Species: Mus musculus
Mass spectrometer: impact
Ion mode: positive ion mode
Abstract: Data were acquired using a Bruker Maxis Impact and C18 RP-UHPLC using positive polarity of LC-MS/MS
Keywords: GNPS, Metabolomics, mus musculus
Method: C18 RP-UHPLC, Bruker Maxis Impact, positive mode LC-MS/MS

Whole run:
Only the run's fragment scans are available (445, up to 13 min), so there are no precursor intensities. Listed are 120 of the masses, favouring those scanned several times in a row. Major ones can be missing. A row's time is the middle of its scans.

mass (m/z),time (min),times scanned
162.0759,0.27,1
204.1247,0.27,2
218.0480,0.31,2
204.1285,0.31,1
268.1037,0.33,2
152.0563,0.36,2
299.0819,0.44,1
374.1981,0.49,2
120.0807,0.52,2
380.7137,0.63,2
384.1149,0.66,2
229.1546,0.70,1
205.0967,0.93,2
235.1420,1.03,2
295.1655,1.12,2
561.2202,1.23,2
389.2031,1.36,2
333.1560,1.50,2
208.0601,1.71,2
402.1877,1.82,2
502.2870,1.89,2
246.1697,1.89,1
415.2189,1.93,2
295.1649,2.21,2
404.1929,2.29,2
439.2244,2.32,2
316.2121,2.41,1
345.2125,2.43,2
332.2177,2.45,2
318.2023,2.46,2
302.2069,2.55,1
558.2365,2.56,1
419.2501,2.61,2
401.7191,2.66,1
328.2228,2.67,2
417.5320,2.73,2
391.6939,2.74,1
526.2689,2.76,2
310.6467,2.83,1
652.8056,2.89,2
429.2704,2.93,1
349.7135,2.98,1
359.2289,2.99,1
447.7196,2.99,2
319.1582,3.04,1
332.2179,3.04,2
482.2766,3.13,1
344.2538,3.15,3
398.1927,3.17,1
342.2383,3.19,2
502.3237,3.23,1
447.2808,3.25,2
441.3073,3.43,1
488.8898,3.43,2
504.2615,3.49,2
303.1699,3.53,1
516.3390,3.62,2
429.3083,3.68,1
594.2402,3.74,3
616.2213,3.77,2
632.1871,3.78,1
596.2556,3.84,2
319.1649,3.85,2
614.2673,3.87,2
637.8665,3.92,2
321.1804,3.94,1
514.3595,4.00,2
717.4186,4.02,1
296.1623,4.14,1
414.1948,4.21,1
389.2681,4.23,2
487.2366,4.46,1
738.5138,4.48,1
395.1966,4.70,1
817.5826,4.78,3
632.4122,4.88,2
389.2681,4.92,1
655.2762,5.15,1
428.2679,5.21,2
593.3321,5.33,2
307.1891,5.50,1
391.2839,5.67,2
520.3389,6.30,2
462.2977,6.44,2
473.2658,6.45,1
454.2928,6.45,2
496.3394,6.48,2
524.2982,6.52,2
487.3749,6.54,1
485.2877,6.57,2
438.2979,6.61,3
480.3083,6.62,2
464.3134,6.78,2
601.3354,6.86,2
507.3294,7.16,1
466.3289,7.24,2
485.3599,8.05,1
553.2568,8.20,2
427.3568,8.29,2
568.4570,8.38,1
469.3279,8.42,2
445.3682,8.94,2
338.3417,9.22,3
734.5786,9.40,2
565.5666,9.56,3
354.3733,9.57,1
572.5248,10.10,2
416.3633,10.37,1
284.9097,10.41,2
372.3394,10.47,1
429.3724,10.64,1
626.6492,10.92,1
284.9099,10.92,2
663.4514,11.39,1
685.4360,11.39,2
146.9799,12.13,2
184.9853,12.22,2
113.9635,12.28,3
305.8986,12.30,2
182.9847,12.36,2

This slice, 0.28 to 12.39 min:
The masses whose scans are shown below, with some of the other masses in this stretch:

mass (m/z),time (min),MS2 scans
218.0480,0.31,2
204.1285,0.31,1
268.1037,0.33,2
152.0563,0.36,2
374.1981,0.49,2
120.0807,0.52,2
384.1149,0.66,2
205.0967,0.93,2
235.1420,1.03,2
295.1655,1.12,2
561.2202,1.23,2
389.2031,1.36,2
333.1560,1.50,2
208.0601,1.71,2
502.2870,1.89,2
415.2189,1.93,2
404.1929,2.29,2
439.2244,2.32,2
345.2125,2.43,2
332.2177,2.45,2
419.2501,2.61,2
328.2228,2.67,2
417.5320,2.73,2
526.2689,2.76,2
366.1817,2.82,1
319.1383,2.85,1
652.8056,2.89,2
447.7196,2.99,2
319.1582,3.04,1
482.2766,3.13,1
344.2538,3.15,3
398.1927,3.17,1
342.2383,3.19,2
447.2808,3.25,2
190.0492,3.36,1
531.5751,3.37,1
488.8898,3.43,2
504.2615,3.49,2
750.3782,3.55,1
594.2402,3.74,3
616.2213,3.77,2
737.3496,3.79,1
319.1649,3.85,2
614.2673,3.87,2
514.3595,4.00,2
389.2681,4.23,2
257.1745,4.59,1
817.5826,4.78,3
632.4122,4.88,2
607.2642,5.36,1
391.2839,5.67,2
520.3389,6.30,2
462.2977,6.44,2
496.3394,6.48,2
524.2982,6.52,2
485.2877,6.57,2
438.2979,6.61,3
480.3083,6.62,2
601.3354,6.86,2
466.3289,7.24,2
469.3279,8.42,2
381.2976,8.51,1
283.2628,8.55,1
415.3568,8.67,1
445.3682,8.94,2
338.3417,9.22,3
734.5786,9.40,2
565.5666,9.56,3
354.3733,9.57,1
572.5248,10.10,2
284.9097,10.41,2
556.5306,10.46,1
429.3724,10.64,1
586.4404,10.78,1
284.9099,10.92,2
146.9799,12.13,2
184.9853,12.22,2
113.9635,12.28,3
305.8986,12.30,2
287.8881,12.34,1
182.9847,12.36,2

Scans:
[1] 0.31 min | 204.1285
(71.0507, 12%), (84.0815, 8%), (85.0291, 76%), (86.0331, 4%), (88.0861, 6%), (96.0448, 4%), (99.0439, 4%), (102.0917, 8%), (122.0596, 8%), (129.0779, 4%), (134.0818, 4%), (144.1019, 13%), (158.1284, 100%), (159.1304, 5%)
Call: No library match. No formula scored well. By mass alone: 88.0861 C3H10N3+.

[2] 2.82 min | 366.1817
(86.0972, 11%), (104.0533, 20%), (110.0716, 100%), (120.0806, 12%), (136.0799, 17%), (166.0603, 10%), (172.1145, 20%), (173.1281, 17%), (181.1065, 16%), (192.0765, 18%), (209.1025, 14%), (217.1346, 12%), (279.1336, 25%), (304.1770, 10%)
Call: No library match. No formula scored well. By mass alone: 173.1281 C8H17N2O2+, 120.0806 C8H10N+.

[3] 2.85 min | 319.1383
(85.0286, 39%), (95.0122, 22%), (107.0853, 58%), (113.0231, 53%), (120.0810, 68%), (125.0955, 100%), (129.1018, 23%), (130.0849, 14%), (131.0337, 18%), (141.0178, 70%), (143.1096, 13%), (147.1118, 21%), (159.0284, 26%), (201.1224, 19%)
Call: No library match. No formula scored well. By mass alone: 159.0284 C6H7O5+, 131.0337 C5H7O4+, 129.1018 C6H13N2O+, 120.0810 C8H10N+, 113.0231 C5H5O3+, 107.0853 C8H11+, 95.0122 C5H3O2+, 85.0286 C4H5O2+. Often a marker: 120.0810 (phenylalanine immonium); isomers are possible.

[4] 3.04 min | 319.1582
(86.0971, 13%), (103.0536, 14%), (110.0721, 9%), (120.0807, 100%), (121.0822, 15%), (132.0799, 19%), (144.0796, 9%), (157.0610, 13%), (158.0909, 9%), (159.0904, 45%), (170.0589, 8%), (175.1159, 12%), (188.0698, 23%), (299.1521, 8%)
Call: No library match. No formula scored well. By mass alone: 132.0799 C9H10N+, 120.0807 C8H10N+, 103.0536 C8H7+. Often a marker: 120.0807 (phenylalanine immonium); isomers are possible.

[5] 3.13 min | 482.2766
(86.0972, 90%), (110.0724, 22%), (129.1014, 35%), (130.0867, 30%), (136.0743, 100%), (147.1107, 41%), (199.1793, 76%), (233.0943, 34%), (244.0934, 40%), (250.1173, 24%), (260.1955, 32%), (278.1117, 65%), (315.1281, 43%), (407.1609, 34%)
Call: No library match. No formula scored well.

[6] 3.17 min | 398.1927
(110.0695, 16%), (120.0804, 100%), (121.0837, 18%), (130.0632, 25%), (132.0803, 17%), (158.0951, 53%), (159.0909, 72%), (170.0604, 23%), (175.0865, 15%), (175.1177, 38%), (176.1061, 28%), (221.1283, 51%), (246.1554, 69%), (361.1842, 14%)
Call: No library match. No formula scored well. By mass alone: 159.0909 C10H11N2+, 132.0803 C9H10N+, 120.0804 C8H10N+. Often a marker: 159.0909 (tryptophan immonium), 120.0804 (phenylalanine immonium); isomers are possible.

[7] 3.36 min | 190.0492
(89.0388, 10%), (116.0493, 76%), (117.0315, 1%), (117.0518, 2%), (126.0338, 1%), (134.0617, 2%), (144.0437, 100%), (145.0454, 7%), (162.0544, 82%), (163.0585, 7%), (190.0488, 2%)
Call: [M+H]+ of C10H7NO3; a weak lead is Kynurenic acid, O=C(O)c1cc(=O)c2ccccc2[nH]1 or something close to it. (p = 0.52).
Structure candidates for C10H7NO3 [M+H]+, most likely first:
Kynurenic acid, O=C(O)c1cc(=O)c2ccccc2[nH]1, p=39%
8-hydroxy-2-quinolinecarboxylic acid, O=C(O)c1ccc2cccc(O)c2n1, p=5%
not listed, p=56%
Peak assignments:
m/z 190.0488 C10H8NO3+ precursor
m/z 162.0544 C9H8NO2+
m/z 144.0437 C9H6NO+
m/z 116.0493 C8H6N+
m/z 89.0388 C7H5+

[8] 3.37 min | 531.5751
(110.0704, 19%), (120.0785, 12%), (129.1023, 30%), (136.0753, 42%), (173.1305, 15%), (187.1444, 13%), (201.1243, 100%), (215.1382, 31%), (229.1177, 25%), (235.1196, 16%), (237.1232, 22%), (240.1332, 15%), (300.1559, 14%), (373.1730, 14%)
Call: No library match. No formula scored well. By mass alone: 136.0753 C8H10NO+, 129.1023 C6H13N2O+. Often a marker: 136.0753 (tyrosine immonium); isomers are possible.

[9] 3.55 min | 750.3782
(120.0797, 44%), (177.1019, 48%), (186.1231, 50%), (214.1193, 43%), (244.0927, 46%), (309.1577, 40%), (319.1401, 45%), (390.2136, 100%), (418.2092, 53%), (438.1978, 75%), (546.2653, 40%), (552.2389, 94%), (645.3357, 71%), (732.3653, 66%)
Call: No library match. No formula scored well. Neutral losses: H2O to 732.3653.

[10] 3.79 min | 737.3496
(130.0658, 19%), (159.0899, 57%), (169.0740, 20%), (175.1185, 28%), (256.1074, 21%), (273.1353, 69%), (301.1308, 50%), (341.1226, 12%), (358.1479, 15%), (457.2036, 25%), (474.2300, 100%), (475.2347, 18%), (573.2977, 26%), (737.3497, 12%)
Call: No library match. No formula scored well.

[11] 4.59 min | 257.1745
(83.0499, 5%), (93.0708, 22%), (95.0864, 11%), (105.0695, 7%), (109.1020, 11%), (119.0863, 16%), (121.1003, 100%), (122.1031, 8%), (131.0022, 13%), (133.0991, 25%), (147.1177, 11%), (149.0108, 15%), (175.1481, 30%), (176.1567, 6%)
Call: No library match. Candidate ion formulas, none certain: C14H25O4+ 0.27. By mass alone: 121.1003 C9H13+.

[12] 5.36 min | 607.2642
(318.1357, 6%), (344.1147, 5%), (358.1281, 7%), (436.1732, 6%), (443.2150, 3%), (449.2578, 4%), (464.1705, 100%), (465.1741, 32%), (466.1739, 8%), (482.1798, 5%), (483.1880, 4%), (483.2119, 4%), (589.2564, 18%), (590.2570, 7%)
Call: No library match. No formula scored well.

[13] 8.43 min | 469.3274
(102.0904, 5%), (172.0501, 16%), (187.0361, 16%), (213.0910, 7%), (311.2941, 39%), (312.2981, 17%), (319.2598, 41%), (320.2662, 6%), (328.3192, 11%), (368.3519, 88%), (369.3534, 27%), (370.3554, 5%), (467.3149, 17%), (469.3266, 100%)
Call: Best ion formula, uncertain: C28H46NaO4+. This ion alone may not settle the call.

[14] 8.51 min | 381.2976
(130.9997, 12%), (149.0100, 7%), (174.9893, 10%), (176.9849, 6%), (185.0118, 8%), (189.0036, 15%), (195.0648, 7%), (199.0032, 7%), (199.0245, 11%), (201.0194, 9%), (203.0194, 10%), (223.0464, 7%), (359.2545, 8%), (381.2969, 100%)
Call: Ion formula C21H42NaO4+; adduct and structure open. This ion alone may not settle the call.

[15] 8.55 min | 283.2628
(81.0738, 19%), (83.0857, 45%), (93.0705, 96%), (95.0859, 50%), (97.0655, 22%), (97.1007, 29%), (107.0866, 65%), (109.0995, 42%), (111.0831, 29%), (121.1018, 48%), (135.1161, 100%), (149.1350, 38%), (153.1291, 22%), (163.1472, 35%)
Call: Ion formula C18H35O2+; adduct and structure open. A better scan would help confirm this. (p = 0.98).
Peak assignments:
m/z 135.1161 C10H15+
m/z 121.1018 C9H13+
m/z 97.1007 C7H13+
m/z 97.0655 C6H9O+
m/z 95.0859 C7H11+
m/z 93.0705 C7H9+
m/z 83.0857 C6H11+

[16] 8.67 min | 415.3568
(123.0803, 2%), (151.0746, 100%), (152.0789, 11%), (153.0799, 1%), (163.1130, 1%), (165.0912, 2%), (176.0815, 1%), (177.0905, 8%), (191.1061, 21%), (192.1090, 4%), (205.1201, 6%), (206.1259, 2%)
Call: Likely formula C28H46O2 ([M+H]+, ion C28H47O2+). (p = 0.70). Class: Prenol lipids.
Structure candidates for C28H46O2 [M+H]+, most likely first:
CC(C)=CCCC(C)CCCC(C)CCCC1(C)CCc2cc(O)c(C)c(C)c2O1, p=19%
CC(C)=CCCC(C)CCCC(C)CCCC1(C)CCc2c(C)c(O)cc(C)c2O1, p=13%
not listed, p=68%
Peak assignments:
m/z 191.1061 C12H15O2+
m/z 177.0905 C11H13O2+
m/z 151.0746 C9H11O2+

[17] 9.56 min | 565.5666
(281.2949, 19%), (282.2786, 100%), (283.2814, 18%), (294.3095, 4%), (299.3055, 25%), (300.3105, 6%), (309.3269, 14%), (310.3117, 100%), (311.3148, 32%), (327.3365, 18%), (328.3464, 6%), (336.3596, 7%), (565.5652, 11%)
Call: Best ion formula, uncertain: C36H73N2O2+. This spectrum alone may not be enough to confirm it. (p = 0.83).
Structure candidates for C36H72N2O2 [M+H]+, most likely first:
N-[2-(hexadecanoylamino)ethyl]octadecanamide, CCCCCCCCCCCCCCCCCC(=O)NCCNC(=O)CCCCCCCCCCCCCCC, p=11%
CCCCCCCCCCCCCCCC(=O)NCCN(CC)C(=O)CCCCCCCCCCCCCCC (in silico), p=5%
not listed, p=84%
Peak assignments:
m/z 565.5652 C36H73N2O2+ precursor
m/z 327.3365 C20H43N2O+
m/z 309.3269 C20H41N2+
m/z 299.3055 C18H39N2O+
m/z 282.2786 C18H36NO+
m/z 281.2949 C18H37N2+

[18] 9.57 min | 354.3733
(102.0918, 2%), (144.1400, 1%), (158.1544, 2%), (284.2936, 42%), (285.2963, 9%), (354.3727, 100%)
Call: Likely formula C23H47NO ([M+H]+, ion C23H48NO+). (p = 1.00).
Peak assignments:
m/z 354.3727 C23H48NO+ precursor
m/z 284.2936 C18H38NO+
m/z 158.1544 C9H20NO+

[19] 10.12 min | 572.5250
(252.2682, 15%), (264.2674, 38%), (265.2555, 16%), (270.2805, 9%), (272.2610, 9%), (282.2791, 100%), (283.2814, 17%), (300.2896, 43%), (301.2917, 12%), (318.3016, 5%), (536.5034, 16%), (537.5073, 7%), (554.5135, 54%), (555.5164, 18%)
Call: A weak lead: Cer 34:0;O4, C34H69NO5, [M+H]+. (p = 0.55).
Peak assignments:
m/z 554.5135 C34H68NO4+
m/z 536.5034 C34H66NO3+
m/z 300.2896 C18H38NO2+
m/z 282.2791 C18H36NO+
m/z 264.2674 C18H34N+
m/z 252.2682 C17H34N+

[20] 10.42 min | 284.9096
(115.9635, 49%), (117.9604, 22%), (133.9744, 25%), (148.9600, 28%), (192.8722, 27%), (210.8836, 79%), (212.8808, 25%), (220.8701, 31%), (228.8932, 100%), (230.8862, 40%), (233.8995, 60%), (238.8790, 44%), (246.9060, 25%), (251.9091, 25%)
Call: Reads as inorganic or metal-containing ion. (p = 0.80)

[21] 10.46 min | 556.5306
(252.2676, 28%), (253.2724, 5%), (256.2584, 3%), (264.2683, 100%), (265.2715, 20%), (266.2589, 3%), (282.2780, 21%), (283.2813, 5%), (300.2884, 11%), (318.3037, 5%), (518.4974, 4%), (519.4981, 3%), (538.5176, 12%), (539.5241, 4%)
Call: A weak lead: Cer 34:0;O3, C34H69NO4, [M+H]+. (p = 0.59).
Peak assignments:
m/z 538.5176 C34H68NO3+
m/z 300.2884 C18H38NO2+
m/z 282.2780 C18H36NO+
m/z 264.2683 C18H34N+
m/z 252.2676 C17H34N+

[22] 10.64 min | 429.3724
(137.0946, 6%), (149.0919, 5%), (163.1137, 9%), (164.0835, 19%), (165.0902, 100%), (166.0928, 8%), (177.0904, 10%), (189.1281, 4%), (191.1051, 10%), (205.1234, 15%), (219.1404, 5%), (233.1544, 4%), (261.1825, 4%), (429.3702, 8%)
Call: Ion formula C29H49O2+; adduct and structure open. A better scan would help confirm this. (p = 0.97).
Peak assignments:
m/z 429.3702 C29H49O2+ precursor
m/z 177.0904 C11H13O2+
m/z 165.0902 C10H13O2+
m/z 164.0835 C10H12O2+•

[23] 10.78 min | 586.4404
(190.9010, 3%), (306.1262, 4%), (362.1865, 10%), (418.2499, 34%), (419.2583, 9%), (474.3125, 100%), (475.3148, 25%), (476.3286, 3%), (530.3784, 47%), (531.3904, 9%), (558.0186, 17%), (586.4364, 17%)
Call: Likely formula C36H60NO3P ([M+H]+, ion C36H61NO3P+). (p = 0.81).
Structure candidates for C36H60NO3P [M+H]+, most likely first:
CCCCN(CCCC)P(=O)(Oc1ccc(C(C)(C)C)cc1C(C)(C)C)Oc1ccc(C(C)(C)C)cc1C(C)(C)C (in silico), p=11%
CC(C)(C)c1cc(C(C)(C)C)c(OP(N)(=O)Oc2c(C(C)(C)C)cc(C(C)(C)C)cc2C(C)(C)C)c(C(C)(C)C)c1 (in silico), p=3%
not listed, p=86%
Peak assignments:
m/z 586.4364 C36H61NO3P+ precursor
m/z 474.3125 C28H45NO3P+
m/z 418.2499 C24H37NO3P+
m/z 362.1865 C20H29NO3P+

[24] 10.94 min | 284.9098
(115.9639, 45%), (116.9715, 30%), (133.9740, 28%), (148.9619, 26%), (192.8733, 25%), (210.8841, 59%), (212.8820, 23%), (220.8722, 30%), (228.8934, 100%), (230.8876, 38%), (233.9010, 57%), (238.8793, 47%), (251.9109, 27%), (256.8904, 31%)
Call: Reads as inorganic or metal-containing ion. (p = 0.80)

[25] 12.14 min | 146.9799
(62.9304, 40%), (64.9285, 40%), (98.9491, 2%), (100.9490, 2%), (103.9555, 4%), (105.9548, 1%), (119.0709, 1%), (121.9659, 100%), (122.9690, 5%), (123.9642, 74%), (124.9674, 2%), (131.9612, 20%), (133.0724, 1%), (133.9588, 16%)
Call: Reads as inorganic or metal-containing ion. (p = 0.80)

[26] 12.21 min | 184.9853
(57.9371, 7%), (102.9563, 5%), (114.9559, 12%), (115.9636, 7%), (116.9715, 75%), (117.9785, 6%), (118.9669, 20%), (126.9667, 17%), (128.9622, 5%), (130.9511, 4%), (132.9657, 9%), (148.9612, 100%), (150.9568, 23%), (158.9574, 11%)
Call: Reads as inorganic or metal-containing ion. (p = 0.80)

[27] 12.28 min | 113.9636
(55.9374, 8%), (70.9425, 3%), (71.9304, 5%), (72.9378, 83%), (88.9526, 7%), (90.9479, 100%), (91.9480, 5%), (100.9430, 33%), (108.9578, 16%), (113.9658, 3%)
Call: Reads as inorganic or metal-containing ion. (p = 0.80)

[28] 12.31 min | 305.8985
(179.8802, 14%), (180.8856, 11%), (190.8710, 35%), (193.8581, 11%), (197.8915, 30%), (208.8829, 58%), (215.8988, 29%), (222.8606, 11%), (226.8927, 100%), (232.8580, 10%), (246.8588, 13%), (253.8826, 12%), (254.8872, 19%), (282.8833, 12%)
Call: Reads as inorganic or metal-containing ion. (p = 0.80)

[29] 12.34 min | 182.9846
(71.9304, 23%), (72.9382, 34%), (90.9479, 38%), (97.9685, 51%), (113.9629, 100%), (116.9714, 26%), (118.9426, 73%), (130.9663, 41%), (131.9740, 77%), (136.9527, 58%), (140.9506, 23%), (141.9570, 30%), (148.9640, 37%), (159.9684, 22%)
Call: Reads as inorganic or metal-containing ion. (p = 0.80)

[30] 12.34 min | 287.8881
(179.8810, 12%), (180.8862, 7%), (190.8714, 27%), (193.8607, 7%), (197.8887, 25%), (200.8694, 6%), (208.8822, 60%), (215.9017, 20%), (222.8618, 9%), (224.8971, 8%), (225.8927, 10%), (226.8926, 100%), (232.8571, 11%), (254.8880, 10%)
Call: Reads as inorganic or metal-containing ion. (p = 0.80)

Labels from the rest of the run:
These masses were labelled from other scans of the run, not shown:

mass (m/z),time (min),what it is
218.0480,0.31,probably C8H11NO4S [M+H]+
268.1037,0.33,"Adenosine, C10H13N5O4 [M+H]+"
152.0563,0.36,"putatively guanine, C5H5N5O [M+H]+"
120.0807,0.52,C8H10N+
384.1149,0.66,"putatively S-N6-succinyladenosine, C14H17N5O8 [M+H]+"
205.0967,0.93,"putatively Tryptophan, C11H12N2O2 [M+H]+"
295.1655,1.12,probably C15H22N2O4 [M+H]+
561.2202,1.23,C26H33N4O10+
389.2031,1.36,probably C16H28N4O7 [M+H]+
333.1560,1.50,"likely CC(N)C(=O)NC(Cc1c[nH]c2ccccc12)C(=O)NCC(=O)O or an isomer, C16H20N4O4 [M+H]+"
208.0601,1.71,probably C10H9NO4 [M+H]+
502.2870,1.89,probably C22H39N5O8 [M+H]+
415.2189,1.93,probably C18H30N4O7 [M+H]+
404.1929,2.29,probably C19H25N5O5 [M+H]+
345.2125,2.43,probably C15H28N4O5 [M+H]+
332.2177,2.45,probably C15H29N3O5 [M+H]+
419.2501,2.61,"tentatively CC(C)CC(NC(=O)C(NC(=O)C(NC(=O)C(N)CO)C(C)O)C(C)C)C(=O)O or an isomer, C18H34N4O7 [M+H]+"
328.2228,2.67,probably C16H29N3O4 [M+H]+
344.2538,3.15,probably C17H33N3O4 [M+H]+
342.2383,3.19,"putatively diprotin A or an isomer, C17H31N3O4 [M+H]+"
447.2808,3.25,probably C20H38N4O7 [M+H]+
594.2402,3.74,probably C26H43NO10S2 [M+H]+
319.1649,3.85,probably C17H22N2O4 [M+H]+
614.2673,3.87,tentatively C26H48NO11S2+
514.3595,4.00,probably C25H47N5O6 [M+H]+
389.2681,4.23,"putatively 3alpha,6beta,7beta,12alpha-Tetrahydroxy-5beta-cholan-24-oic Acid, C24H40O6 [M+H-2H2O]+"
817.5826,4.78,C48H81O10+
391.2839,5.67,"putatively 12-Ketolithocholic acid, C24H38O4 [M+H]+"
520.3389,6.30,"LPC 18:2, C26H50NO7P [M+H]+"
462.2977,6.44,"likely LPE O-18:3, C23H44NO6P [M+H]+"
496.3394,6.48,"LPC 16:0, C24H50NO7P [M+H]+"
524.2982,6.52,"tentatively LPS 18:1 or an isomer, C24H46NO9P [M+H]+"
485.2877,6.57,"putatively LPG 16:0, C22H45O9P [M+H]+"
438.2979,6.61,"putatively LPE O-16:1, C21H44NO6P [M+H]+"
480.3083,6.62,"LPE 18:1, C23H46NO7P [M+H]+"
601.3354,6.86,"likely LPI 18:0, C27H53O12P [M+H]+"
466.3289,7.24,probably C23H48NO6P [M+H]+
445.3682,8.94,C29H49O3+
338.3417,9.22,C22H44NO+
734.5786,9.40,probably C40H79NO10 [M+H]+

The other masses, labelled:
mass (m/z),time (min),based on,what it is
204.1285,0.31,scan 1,unknown
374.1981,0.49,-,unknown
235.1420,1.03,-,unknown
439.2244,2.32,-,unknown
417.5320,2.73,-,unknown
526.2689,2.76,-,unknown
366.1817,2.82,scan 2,unknown
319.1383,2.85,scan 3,unknown
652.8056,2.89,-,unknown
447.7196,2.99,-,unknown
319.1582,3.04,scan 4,unknown
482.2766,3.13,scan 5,unknown
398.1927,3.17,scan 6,unknown
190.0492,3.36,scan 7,"tentatively Kynurenic acid or an isomer, C10H7NO3 [M+H]+"
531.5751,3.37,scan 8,unknown
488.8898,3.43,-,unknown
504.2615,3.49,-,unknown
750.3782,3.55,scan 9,unknown
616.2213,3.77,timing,probably [M+Na]+ of the molecule that gives 594.2402 (C26H43NO10S2)
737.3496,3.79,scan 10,unknown
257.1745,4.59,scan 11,unknown
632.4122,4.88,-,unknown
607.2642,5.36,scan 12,unknown
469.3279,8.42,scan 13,tentatively C28H46NaO4+
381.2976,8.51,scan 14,probably C21H42NaO4+
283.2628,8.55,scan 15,probably C18H35O2+
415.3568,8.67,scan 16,probably C28H46O2 [M+H]+
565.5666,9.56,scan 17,tentatively C36H73N2O2+
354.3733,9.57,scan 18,probably C23H47NO [M+H]+
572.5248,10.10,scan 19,"tentatively Cer 34:0;O4, C34H69NO5 [M+H]+"
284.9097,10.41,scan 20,probably an inorganic or metal-containing ion
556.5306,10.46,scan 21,"tentatively Cer 34:0;O3, C34H69NO4 [M+H]+"
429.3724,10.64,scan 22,probably C29H49O2+
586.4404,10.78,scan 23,probably C36H60NO3P [M+H]+
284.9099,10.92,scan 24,probably an inorganic or metal-containing ion
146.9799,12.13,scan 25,probably an inorganic or metal-containing ion
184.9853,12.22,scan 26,probably an inorganic or metal-containing ion
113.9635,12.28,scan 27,probably an inorganic or metal-containing ion
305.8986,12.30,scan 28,probably an inorganic or metal-containing ion
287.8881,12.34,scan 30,probably an inorganic or metal-containing ion
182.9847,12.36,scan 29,probably an inorganic or metal-containing ion

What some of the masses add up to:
- At 3.74 min, 2 masses probably come from one molecule, C26H43NO10S2: 594.2402 [M+H]+ and 616.2213 [M+Na]+.